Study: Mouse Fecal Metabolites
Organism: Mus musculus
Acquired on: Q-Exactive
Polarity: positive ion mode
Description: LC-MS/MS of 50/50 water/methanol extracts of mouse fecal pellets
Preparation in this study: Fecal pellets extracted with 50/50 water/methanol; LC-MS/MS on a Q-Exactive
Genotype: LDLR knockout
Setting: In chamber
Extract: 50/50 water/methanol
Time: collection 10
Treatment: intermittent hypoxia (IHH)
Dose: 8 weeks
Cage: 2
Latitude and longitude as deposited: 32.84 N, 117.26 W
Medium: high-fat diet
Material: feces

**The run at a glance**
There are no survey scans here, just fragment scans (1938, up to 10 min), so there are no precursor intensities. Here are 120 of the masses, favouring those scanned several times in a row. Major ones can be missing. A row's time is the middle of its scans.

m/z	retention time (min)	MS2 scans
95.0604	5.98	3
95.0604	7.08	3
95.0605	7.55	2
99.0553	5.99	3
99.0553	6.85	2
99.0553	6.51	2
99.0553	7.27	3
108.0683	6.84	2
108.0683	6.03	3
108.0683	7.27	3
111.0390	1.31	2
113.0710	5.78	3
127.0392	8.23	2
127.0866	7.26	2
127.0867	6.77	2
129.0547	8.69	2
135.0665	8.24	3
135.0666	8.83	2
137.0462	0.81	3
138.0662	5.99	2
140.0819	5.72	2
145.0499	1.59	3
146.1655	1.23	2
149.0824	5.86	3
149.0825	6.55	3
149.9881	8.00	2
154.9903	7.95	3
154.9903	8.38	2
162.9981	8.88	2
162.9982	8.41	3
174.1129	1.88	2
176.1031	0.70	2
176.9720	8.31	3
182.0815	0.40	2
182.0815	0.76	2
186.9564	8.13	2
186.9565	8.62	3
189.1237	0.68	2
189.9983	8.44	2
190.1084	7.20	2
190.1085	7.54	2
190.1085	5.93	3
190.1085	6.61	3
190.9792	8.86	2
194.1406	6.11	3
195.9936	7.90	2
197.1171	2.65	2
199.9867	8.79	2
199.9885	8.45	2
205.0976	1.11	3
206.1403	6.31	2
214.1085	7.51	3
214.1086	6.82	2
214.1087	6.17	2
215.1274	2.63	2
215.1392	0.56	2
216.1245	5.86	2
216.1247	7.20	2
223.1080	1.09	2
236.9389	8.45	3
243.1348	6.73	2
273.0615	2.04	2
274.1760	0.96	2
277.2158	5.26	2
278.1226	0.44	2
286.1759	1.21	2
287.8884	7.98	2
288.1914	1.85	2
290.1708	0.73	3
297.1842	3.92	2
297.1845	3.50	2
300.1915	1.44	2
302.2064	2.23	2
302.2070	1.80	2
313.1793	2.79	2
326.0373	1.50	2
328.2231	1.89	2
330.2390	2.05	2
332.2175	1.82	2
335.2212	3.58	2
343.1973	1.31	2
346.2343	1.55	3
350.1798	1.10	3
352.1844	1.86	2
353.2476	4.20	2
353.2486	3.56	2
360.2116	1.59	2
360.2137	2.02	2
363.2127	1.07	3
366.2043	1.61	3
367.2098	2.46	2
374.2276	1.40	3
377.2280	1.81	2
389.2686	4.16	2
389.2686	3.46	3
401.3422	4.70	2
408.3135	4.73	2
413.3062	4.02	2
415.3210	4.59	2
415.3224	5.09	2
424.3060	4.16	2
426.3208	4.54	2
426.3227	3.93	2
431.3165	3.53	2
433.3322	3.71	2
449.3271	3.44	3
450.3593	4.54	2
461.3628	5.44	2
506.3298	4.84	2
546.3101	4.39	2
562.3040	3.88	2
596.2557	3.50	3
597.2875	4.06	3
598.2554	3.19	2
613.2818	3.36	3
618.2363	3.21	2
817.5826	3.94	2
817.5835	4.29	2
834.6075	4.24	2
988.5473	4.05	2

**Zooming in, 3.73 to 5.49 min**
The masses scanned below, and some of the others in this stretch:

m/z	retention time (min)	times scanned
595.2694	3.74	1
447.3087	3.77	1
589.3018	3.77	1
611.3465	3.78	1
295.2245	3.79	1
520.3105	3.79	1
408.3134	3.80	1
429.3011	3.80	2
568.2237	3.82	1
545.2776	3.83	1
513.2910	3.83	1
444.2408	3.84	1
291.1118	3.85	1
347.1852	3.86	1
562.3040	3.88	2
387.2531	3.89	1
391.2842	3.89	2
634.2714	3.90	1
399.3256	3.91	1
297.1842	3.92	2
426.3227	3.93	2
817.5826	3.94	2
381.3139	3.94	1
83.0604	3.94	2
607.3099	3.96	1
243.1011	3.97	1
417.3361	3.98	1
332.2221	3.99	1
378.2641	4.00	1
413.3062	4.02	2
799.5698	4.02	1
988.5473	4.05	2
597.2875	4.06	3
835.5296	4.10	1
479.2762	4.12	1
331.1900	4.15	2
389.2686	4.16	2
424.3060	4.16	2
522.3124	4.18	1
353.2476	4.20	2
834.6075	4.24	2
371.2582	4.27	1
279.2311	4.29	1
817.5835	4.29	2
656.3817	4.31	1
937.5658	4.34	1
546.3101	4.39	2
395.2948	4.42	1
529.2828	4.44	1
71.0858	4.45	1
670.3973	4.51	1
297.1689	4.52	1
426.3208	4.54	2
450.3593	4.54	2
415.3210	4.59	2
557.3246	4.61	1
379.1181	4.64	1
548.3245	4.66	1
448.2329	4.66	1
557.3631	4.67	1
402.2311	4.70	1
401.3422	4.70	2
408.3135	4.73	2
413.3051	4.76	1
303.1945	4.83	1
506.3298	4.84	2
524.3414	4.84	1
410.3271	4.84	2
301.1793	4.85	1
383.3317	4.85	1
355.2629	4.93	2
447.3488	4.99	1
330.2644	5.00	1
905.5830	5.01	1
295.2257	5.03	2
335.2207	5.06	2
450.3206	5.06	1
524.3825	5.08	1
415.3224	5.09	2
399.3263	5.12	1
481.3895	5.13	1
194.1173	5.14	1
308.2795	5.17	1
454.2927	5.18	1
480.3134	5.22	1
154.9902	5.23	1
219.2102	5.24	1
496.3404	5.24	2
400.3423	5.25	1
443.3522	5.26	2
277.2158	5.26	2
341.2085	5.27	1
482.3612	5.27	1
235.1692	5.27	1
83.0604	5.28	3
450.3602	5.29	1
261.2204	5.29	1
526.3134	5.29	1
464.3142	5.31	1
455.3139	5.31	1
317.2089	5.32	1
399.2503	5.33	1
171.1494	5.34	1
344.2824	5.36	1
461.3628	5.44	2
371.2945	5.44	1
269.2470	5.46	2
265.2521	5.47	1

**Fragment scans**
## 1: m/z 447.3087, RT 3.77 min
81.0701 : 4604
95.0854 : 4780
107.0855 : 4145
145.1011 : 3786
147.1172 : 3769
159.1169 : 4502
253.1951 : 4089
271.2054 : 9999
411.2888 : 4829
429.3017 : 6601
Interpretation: Ion formula C27H43O5+; adduct and structure open.
Annotated peaks:
429.3017 C27H41O4+
411.2888 C27H39O3+
271.2054 C19H27O+
253.1951 C19H25+
159.1169 C12H15+
147.1172 C11H15+
145.1011 C11H13+
107.0855 C8H11+
95.0854 C7H11+
81.0701 C6H9+

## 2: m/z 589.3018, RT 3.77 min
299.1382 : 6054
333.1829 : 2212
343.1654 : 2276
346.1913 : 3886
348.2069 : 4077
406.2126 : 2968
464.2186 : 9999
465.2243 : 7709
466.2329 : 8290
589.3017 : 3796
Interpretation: Ion C33H41N4O6+, likely [M+H]+ of C33H40N4O6; structure open. Likely class: Tetrapyrroles and derivatives.
Annotated peaks:
589.3017 C33H41N4O6+ (precursor)
466.2329 C26H32N3O5+
465.2243 C28H33O6+
464.2186 C26H30N3O5+
406.2126 C24H28N3O3+
348.2069 C22H26N3O+
346.1913 C22H24N3O+
343.1654 C19H23N2O4+
299.1382 C17H19N2O3+
Chance of each structure for C33H40N4O6 [M+H]+:
CC=C1C(=CC2=NC(=Cc3[nH]c(CC4NC(=O)C(CC)=C4C)c(C)c3CCC(=O)O)C(CCC(=O)O)=C2C)NC(=O)C1C (in silico) (0.13)
something else (0.87)

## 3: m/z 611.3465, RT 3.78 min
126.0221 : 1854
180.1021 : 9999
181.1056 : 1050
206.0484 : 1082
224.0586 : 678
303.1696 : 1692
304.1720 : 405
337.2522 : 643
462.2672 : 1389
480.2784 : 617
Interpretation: Ion C33H47N4O7+, likely [M+H]+ of C33H46N4O7; structure open. This scan alone may not settle the call.
Annotated peaks:
337.2522 C24H33O+
303.1696 C17H23N2O3+
180.1021 C10H14NO2+

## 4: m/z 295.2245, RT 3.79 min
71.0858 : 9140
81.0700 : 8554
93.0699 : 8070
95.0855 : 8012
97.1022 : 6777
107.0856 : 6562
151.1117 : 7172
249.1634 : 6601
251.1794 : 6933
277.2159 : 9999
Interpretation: Ion C18H31O3+, likely [M+H]+ of C18H30O3; structure open.
Annotated peaks:
277.2159 C18H29O2+
151.1117 C10H15O+
107.0856 C8H11+
97.1022 C7H13+
95.0855 C7H11+
93.0699 C7H9+
81.0700 C6H9+
71.0858 C5H11+

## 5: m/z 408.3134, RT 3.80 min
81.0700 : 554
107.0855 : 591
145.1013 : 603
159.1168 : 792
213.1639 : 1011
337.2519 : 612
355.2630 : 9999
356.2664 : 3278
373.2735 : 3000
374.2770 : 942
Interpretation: Tentatively 7alpha-hydroxy-3-oxo-5beta-cholan-24-oate, CC(CCC(=O)O)C1CCC2C3C(O)CC4CC(=O)CCC4(C)C3CCC12C or a related isomer (C24H38O4, [M+NH4]+). Likely class: Steroids and steroid derivatives.
Annotated peaks:
373.2735 C24H37O3+
355.2630 C24H35O2+
337.2519 C24H33O+
213.1639 C16H21+
159.1168 C12H15+
145.1013 C11H13+
107.0855 C8H11+
81.0700 C6H9+

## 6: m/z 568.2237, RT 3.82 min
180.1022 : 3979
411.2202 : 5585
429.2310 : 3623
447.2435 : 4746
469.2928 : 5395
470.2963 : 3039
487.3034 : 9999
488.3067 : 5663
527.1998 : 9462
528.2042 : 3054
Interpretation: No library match. No confident formula.

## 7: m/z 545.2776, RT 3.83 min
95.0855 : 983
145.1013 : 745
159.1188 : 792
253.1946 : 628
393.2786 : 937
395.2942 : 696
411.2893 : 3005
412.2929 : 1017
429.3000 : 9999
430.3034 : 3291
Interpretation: Best ion formula, uncertain: C27H45O9S+. Another ion of the same compound would help confirm this.

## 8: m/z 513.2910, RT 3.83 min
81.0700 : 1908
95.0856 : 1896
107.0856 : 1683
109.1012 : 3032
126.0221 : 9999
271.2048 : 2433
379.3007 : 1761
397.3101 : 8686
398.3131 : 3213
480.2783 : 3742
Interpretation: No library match. No confident formula. Fragments with one fitting formula: 109.1012 C8H13+, 107.0856 C8H11+, 95.0856 C7H11+, 81.0700 C6H9+.

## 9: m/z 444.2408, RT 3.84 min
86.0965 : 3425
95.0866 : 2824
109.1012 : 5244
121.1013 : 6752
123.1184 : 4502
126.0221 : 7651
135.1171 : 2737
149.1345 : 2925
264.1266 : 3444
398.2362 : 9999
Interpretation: Ion C22H38NO6S+, likely [M+H]+ of C22H37NO6S; structure open. Likely class: Prenol lipids.
Annotated peaks:
398.2362 C21H36NO4S+
264.1266 C11H22NO4S+
135.1171 C10H15+
126.0221 C2H8NO3S+
121.1013 C9H13+
109.1012 C8H13+
95.0866 C7H11+
86.0965 C5H12N+

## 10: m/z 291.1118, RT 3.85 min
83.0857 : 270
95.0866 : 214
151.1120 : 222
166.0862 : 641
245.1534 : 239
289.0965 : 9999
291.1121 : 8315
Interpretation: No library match. Tentative formulas, best first: C10H19N4O4S+, score 0.09.

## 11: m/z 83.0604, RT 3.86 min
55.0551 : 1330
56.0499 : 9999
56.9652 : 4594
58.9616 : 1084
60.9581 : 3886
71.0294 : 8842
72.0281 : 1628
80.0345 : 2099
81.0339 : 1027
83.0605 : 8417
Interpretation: Ion formula C4H7N2+; adduct and structure open. This scan alone may not settle the call. Some main peaks are unassigned, so the spectrum may be mixed.

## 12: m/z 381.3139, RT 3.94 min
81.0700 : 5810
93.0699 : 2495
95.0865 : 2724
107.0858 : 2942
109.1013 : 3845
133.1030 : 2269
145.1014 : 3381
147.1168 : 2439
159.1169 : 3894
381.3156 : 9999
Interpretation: Ion formula C27H41O+; adduct and structure open. Likely class: Steroids and steroid derivatives. Possibly formed in the source.
Annotated peaks:
381.3156 C27H41O+ (precursor)
159.1169 C12H15+
147.1168 C11H15+
145.1014 C11H13+
109.1013 C8H13+
107.0858 C8H11+
95.0865 C7H11+
93.0699 C7H9+
81.0700 C6H9+

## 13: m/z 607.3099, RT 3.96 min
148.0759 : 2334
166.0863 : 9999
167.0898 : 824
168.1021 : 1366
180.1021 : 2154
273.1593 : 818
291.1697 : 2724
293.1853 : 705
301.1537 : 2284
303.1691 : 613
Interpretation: Ion C33H43N4O7+, likely [M+H]+ of C33H42N4O7; structure open. Likely class: Tetrapyrroles and derivatives.
Annotated peaks:
303.1691 C17H23N2O3+
301.1537 C17H21N2O3+
293.1853 C16H25N2O3+
291.1697 C16H23N2O3+
273.1593 C16H21N2O2+
180.1021 C10H14NO2+
168.1021 C9H14NO2+
166.0863 C9H12NO2+
148.0759 C9H10NO+

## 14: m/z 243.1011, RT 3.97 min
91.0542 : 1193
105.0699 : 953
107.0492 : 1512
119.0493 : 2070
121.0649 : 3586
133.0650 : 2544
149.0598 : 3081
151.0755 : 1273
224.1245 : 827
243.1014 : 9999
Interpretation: Ion formula C15H15O3+; adduct and structure open. Likely class: Stilbenes.
Annotated peaks:
243.1014 C15H15O3+ (precursor)
151.0755 C9H11O2+
149.0598 C9H9O2+
133.0650 C9H9O+
121.0649 C8H9O+
119.0493 C8H7O+
107.0492 C7H7O+
105.0699 C8H9+
91.0542 C7H7+

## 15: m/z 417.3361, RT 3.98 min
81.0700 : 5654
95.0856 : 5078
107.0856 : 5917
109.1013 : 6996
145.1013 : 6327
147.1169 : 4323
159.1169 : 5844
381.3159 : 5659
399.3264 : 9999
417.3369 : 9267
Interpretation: Ion formula C27H45O3+; adduct and structure open.
Annotated peaks:
417.3369 C27H45O3+ (precursor)
399.3264 C27H43O2+
381.3159 C27H41O+
159.1169 C12H15+
147.1169 C11H15+
145.1013 C11H13+
109.1013 C8H13+
107.0856 C8H11+
95.0856 C7H11+
81.0700 C6H9+

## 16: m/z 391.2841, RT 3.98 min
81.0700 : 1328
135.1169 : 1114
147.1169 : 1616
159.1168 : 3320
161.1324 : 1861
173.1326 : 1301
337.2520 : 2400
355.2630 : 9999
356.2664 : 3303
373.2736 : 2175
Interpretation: Ion C24H39O4+, likely [M+H]+ of C24H38O4; structure open. Likely class: Steroids and steroid derivatives.
Annotated peaks:
373.2736 C24H37O3+
355.2630 C24H35O2+
337.2520 C24H33O+
173.1326 C13H17+
161.1324 C12H17+
159.1168 C12H15+
147.1169 C11H15+
135.1169 C10H15+
81.0700 C6H9+
Chance of each structure for C24H38O4 [M+H]+:
3beta,6beta-Dihydroxychol-4-en-24-oic Acid, CC(CCC(=O)O)C1CCC2C3CC(O)C4=CC(O)CCC4(C)C3CCC12C (0.06)
3beta,7beta-Dihydroxychol-5-en-24-oic Acid, CC(CCC(=O)O)C1CCC2C3C(O)C=C4CC(O)CCC4(C)C3CCC12C (0.06)
something else (0.88)

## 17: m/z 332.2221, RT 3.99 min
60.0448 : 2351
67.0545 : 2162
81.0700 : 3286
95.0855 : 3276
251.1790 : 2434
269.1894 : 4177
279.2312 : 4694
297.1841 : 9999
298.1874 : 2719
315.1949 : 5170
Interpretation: Ion formula C20H30NO3+; adduct and structure open.
Annotated peaks:
315.1949 C20H27O3+
297.1841 C20H25O2+
269.1894 C19H25O+
251.1790 C19H23+
95.0855 C7H11+
81.0700 C6H9+
67.0545 C5H7+

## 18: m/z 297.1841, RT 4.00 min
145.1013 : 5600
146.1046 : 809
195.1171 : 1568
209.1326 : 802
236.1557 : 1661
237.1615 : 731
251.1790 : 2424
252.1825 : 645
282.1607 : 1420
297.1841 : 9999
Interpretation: Ion formula C20H25O2+; adduct and structure open. Likely class: Prenol lipids.
Annotated peaks:
297.1841 C20H25O2+ (precursor)
282.1607 C19H22O2+•
251.1790 C19H23+
236.1557 C18H20+•
209.1326 C16H17+
195.1171 C15H15+
145.1013 C11H13+

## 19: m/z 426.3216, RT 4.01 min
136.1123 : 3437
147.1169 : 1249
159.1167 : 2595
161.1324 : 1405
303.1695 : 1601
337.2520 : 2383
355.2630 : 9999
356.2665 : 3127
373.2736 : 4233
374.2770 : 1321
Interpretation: Ion formula C24H44NO5+; adduct and structure open.
Annotated peaks:
373.2736 C24H37O3+
355.2630 C24H35O2+
337.2520 C24H33O+
161.1324 C12H17+
159.1167 C12H15+
147.1169 C11H15+

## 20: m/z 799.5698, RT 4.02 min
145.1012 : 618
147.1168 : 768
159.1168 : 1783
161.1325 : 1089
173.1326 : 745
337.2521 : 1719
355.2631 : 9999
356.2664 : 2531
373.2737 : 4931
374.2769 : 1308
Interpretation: Ion formula C48H79O9+; adduct and structure open. Another ion of the same compound would help confirm this.
Annotated peaks:
373.2737 C24H37O3+
355.2631 C24H35O2+
337.2521 C24H33O+
173.1326 C13H17+
161.1325 C12H17+
159.1168 C12H15+
147.1168 C11H15+
145.1012 C11H13+

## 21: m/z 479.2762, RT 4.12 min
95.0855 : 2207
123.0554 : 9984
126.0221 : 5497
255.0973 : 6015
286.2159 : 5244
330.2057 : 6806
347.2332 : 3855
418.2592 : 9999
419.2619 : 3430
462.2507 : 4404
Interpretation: Ion formula C25H39N2O7+; adduct and structure open.
Annotated peaks:
462.2507 C25H36NO7+
418.2592 C24H36NO5+
347.2332 C20H31N2O3+
330.2057 C20H28NO3+
286.2159 C19H28NO+
255.0973 C11H15N2O5+
123.0554 C6H7N2O+
95.0855 C7H11+

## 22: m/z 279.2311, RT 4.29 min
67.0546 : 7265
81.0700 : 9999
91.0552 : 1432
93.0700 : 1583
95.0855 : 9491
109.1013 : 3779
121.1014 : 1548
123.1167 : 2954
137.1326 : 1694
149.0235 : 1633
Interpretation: [M+H-H2O]+ of FA 18:2;O, C18H32O3; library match, given at the level the spectrum supports. (fatty acid).
Annotated peaks:
137.1326 C10H17+
123.1167 C9H15+
121.1014 C9H13+
109.1013 C8H13+
95.0855 C7H11+
93.0700 C7H9+
91.0552 C7H7+
81.0700 C6H9+
67.0546 C5H7+

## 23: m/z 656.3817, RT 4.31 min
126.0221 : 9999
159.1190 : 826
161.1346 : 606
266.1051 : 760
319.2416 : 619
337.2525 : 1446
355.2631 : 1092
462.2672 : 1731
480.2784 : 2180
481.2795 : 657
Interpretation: Ion C34H58NO9S+, likely [M+H]+ of C34H57NO9S; structure open.
Annotated peaks:
480.2784 C26H42NO5S+
355.2631 C24H35O2+
337.2525 C24H33O+
319.2416 C24H31+
266.1051 C10H20NO5S+
126.0221 C2H8NO3S+

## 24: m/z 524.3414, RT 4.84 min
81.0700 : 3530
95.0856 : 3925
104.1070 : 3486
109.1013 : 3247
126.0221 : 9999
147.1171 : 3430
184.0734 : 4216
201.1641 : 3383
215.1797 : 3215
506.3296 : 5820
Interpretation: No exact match. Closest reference: (((7b)-7-hydroxy-24-oxocholan-24-yl)amino)ethanesulfonic acid, CC(CCC(=O)NCCS(=O)(=O)O)C1CCC2C3C(O)CC4CCCCC4(C)C3CCC12C ([M+H-H2O]+ 466.2986), shifted by +58.0419 (+C3H6O). That gives C29H50NO5S+. The formula is firmer than the structure.
Annotated peaks:
215.1797 C16H23+
201.1641 C15H21+
147.1171 C11H15+
126.0221 C2H8NO3S+
109.1013 C8H13+
95.0856 C7H11+
81.0700 C6H9+

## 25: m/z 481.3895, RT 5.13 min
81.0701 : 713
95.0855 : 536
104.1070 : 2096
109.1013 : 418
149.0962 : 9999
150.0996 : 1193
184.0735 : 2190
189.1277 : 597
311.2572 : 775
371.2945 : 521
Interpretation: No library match. No confident formula. Fragments with one fitting formula: 104.1070 C5H14NO+, 95.0855 C7H11+, 81.0701 C6H9+.

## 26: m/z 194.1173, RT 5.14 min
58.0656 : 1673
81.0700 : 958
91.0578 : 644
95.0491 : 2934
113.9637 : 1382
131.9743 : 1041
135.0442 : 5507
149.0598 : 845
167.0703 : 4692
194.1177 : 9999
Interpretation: Ion C11H16NO2+, likely [M+H]+ of C11H15NO2; structure open.
Annotated peaks:
194.1177 C11H16NO2+ (precursor)
149.0598 C9H9O2+
135.0442 C8H7O2+
95.0491 C6H7O+
81.0700 C6H9+
58.0656 C3H8N+

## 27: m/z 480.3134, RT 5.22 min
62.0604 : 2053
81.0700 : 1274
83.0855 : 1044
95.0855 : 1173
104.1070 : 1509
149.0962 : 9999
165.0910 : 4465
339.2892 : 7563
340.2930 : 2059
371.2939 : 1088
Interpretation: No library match. No confident formula. Fragments with one fitting formula: 104.1070 C5H14NO+, 95.0855 C7H11+, 83.0855 C6H11+, 81.0700 C6H9+, 62.0604 C2H8NO+.

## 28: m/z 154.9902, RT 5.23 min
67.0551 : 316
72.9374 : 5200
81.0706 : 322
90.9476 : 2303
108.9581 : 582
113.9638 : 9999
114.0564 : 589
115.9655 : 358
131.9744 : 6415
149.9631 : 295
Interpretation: Reads as inorganic or metal-containing ion.

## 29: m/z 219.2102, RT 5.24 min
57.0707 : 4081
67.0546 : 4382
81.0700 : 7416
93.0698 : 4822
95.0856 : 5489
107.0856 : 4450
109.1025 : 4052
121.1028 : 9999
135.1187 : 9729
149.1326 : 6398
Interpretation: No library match. No confident formula. Fragments with one fitting formula: 149.1326 C11H17+, 107.0856 C8H11+, 95.0856 C7H11+, 93.0698 C7H9+, 81.0700 C6H9+, 67.0546 C5H7+, 57.0707 C4H9+.

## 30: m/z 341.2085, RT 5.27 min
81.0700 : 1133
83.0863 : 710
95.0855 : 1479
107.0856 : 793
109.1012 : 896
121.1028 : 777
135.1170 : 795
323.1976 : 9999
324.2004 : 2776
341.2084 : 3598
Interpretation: Ion C20H30NaO3+, likely [M+Na]+ of C20H30O3; structure open. This scan alone may not settle the call.
Annotated peaks:
341.2084 C20H30NaO3+ (precursor)
323.1976 C20H28NaO2+
135.1170 C10H15+
109.1012 C8H13+
107.0856 C8H11+
95.0855 C7H11+
83.0863 C6H11+
81.0700 C6H9+

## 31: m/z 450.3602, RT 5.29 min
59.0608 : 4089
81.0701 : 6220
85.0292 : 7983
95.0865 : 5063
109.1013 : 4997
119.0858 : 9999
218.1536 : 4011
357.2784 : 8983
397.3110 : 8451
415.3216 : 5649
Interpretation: Best ion formula, uncertain: C27H48NO4+.
Annotated peaks:
415.3216 C27H43O3+
397.3110 C27H41O2+
357.2784 C24H37O2+
218.1536 C14H20NO+
119.0858 C9H11+
109.1013 C8H13+
95.0865 C7H11+
85.0292 C4H5O2+
81.0701 C6H9+

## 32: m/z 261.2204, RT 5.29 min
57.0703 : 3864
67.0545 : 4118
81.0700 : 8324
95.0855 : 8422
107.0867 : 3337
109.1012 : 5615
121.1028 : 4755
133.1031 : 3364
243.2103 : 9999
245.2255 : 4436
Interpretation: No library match. Tentative formulas, best first: C18H29O+, score 0.92. Assuming C18H29O+: fragments: 243.2103 C18H27+, 109.1012 C8H13+, 107.0867 C8H11+, 95.0855 C7H11+, 81.0700 C6H9+, 67.0545 C5H7+, 57.0703 C4H9+. Mass differences fit H2O to 243.2103.

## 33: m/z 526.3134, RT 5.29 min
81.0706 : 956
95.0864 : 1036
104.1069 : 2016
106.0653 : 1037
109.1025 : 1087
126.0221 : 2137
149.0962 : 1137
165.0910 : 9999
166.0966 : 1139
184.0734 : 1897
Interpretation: Tentatively the lipid LPS 18:0 (C24H48NO9P, [M+H]+). This scan alone may not settle the call.
Annotated peaks:
184.0734 C5H15NO4P+
165.0910 C10H13O2+
149.0962 C10H13O+
109.1025 C8H13+
106.0653 C7H8N+
104.1069 C5H14NO+
95.0864 C7H11+
81.0706 C6H9+

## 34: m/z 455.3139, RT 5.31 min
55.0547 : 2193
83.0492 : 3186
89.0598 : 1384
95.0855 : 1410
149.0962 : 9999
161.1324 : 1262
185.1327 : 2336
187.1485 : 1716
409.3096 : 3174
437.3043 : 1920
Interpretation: Ion C29H43O4+, likely [M+H]+ of C29H42O4; structure open.
Annotated peaks:
437.3043 C29H41O3+
409.3096 C28H41O2+
187.1485 C14H19+
185.1327 C14H17+
161.1324 C12H17+
149.0962 C10H13O+
95.0855 C7H11+
83.0492 C5H7O+
55.0547 C4H7+

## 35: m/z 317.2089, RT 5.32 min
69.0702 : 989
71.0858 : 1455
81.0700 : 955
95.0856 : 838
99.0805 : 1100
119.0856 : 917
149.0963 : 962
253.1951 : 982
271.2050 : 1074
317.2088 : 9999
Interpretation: Tentatively the lipid FA 18:3;O (C18H30O3, [M+Na]+). Another ion of the same compound would help confirm this.
Annotated peaks:
317.2088 C18H30NaO3+ (precursor)
271.2050 C17H28NaO+
149.0963 C10H13O+
119.0856 C9H11+
99.0805 C6H11O+
95.0856 C7H11+
81.0700 C6H9+
71.0858 C5H11+
69.0702 C5H9+

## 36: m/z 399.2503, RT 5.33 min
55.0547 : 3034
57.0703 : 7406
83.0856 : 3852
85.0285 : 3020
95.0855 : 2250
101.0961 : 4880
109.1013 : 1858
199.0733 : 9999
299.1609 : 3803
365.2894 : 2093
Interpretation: Tentatively Tri(butoxyethyl)phosphate, CCCCOCCOP(=O)(OCCOCCCC)OCCOCCCC (C18H39O7P, [M+H]+).
Annotated peaks:
299.1609 C12H28O6P+
199.0733 C6H16O5P+
109.1013 C8H13+
101.0961 C6H13O+
95.0855 C7H11+
85.0285 C4H5O2+
83.0856 C6H11+
57.0703 C4H9+
55.0547 C4H7+
Chance of each structure for C18H39O7P [M+H]+:
Tri(butoxyethyl)phosphate, CCCCOCCOP(=O)(OCCOCCCC)OCCOCCCC (0.66)
tris[2-(2-methylpropoxy)ethyl] phosphate, CC(C)COCCOP(=O)(OCCOCC(C)C)OCCOCC(C)C (0.03)
tris(2-butan-2-yloxyethyl) phosphate, CCC(C)OCCOP(=O)(OCCOC(C)CC)OCCOC(C)CC (0.03)
something else (0.28)

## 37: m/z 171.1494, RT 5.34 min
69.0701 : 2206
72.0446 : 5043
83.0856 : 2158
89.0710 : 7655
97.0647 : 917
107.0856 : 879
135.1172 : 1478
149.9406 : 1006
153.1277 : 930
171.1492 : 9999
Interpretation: Tentatively 3-Cyclohexyl-1,1-dimethylurea, CN(C)C(=O)NC1CCCCC1 (C9H18N2O, [M+H]+).
Annotated peaks:
171.1492 C9H19N2O+ (precursor)
107.0856 C8H11+
97.0647 C6H9O+
89.0710 C3H9N2O+
83.0856 C6H11+
72.0446 C3H6NO+
69.0701 C5H9+
Chance of each structure for C9H18N2O [M+H]+:
3-Cyclohexyl-1,1-dimethylurea, CN(C)C(=O)NC1CCCCC1 (0.58)
something else (0.42)

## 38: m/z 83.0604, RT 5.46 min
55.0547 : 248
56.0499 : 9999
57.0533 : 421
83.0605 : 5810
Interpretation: Ion C4H7N2+, likely [M+H]+ of C4H6N2; structure open.
Annotated peaks:
83.0605 C4H7N2+ (precursor)
56.0499 C3H6N+
Chance of each structure for C4H6N2 [M+H]+:
Fomepizole, Cc1cn[nH]c1 (0.29)
4-methylimidazole, Cc1cnc[nH]1 (0.08)
1-Methylimidazole, Cn1ccnc1 (0.08)
2-Methylimidazole, Cc1ncc[nH]1 (0.04)
something else (0.51)

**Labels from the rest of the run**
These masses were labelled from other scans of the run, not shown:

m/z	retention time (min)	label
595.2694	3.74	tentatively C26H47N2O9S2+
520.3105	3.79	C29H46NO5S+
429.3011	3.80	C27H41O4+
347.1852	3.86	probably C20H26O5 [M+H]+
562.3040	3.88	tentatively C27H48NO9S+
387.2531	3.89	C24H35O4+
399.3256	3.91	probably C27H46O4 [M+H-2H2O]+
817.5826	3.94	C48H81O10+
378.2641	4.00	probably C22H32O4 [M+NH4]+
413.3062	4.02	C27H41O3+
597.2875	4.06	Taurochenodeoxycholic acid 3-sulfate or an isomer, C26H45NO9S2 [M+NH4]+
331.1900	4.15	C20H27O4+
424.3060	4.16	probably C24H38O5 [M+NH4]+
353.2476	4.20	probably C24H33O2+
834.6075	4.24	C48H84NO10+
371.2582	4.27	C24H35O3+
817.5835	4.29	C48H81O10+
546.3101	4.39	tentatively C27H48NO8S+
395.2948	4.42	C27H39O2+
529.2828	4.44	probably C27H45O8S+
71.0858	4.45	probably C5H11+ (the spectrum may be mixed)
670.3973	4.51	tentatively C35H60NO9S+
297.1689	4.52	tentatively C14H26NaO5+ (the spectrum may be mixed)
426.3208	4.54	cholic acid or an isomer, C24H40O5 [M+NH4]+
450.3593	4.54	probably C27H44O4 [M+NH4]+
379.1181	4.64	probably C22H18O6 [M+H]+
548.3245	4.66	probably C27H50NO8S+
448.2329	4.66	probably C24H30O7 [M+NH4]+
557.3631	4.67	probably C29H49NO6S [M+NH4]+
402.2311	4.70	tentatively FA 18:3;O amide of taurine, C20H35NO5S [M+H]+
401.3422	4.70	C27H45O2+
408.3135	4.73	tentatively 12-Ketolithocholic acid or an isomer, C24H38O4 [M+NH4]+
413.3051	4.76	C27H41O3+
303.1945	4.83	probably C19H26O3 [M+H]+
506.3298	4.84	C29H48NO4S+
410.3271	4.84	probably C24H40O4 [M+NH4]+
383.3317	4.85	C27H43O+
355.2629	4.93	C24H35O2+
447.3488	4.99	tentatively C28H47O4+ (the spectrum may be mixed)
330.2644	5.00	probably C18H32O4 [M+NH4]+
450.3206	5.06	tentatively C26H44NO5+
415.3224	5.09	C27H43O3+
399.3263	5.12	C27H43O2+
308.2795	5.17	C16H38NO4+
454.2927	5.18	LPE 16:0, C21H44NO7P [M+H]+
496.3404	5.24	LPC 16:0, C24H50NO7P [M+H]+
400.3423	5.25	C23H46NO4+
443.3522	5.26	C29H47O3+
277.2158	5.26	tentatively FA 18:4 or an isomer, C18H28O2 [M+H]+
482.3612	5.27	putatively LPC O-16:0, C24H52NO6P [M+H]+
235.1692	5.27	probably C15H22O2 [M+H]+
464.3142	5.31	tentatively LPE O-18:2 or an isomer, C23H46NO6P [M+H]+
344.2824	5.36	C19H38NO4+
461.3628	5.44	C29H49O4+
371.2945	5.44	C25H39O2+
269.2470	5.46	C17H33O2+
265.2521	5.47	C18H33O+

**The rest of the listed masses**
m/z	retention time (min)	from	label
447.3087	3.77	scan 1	C27H43O5+
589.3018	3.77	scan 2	probably C33H40N4O6 [M+H]+
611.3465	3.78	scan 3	probably C33H46N4O7 [M+H]+
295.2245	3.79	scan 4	probably C18H30O3 [M+H]+
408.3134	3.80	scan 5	tentatively 7alpha-hydroxy-3-oxo-5beta-cholan-24-oate or an isomer, C24H38O4 [M+NH4]+
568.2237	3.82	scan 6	unassigned
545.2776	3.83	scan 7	tentatively C27H45O9S+
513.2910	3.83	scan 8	unassigned
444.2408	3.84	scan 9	probably C22H37NO6S [M+H]+
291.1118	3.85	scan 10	unassigned
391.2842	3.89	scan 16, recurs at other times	probably C24H38O4 [M+H]+ (perhaps background, or a peak's tail)
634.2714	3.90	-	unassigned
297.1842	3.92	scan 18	C20H25O2+
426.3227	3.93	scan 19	C24H44NO5+
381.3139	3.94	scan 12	C27H41O+
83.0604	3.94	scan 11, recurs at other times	probably C4H7N2+ (the spectrum may be mixed) (perhaps background, or a peak's tail)
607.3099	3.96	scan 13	probably C33H42N4O7 [M+H]+
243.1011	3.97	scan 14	C15H15O3+
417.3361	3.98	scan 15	C27H45O3+
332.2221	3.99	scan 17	C20H30NO3+
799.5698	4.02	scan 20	probably C48H79O9+
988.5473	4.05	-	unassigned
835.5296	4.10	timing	probably [2M+Na]+ of the molecule that gives 424.3060 (C24H38O5)
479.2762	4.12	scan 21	C25H39N2O7+
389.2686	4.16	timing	probably [M+H-H2O]+ of the molecule that gives 424.3060 (C24H38O5)
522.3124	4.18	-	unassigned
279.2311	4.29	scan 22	putatively FA 18:2;O, C18H32O3 [M+H-H2O]+
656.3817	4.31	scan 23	probably C34H57NO9S [M+H]+
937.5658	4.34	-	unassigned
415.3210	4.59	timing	probably [M+H-H2O]+ of the molecule that gives 450.3593 (C27H44O4)
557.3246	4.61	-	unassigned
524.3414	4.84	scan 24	C29H50NO5S+
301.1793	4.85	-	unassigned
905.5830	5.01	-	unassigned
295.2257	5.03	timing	probably [M+H-H2O]+ of the molecule that gives 330.2644 (C18H32O4)
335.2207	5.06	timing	probably [M+Na]+ of the molecule that gives 330.2644 (C18H32O4)
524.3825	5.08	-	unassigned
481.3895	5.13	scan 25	unassigned
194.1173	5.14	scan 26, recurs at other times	probably C11H15NO2 [M+H]+ (perhaps background, or a peak's tail)
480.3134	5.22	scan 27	unassigned
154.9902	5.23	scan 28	probably an inorganic or metal-containing ion
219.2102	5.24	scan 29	unassigned
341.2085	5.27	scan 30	probably C20H30O3 [M+Na]+
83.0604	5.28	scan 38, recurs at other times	probably C4H6N2 [M+H]+ (perhaps background, or a peak's tail)
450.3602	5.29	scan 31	tentatively C27H48NO4+
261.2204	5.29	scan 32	unassigned
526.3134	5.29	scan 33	tentatively LPS 18:0, C24H48NO9P [M+H]+
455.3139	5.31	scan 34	probably C29H42O4 [M+H]+
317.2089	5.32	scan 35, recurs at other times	tentatively FA 18:3;O, C18H30O3 [M+Na]+ (perhaps background, or a peak's tail)
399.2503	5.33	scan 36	tentatively Tri(butoxyethyl)phosphate, C18H39O7P [M+H]+, usually a lab contaminant
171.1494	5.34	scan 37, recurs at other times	tentatively 3-Cyclohexyl-1,1-dimethylurea, C9H18N2O [M+H]+ (perhaps background, or a peak's tail)

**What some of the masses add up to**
- At 4.16 min, 3 masses probably come from one molecule, C24H38O5: 424.3060 [M+NH4]+, 389.2686 [M+H-H2O]+ and 835.5296 [2M+Na]+.
- At 4.54 min, 2 masses probably come from one molecule, C27H44O4: 450.3593 [M+NH4]+ and 415.3210 [M+H-H2O]+.
- At 5.00 min, 3 masses probably come from one molecule, C18H32O4: 330.2644 [M+NH4]+, 335.2207 [M+Na]+ and 295.2257 [M+H-H2O]+.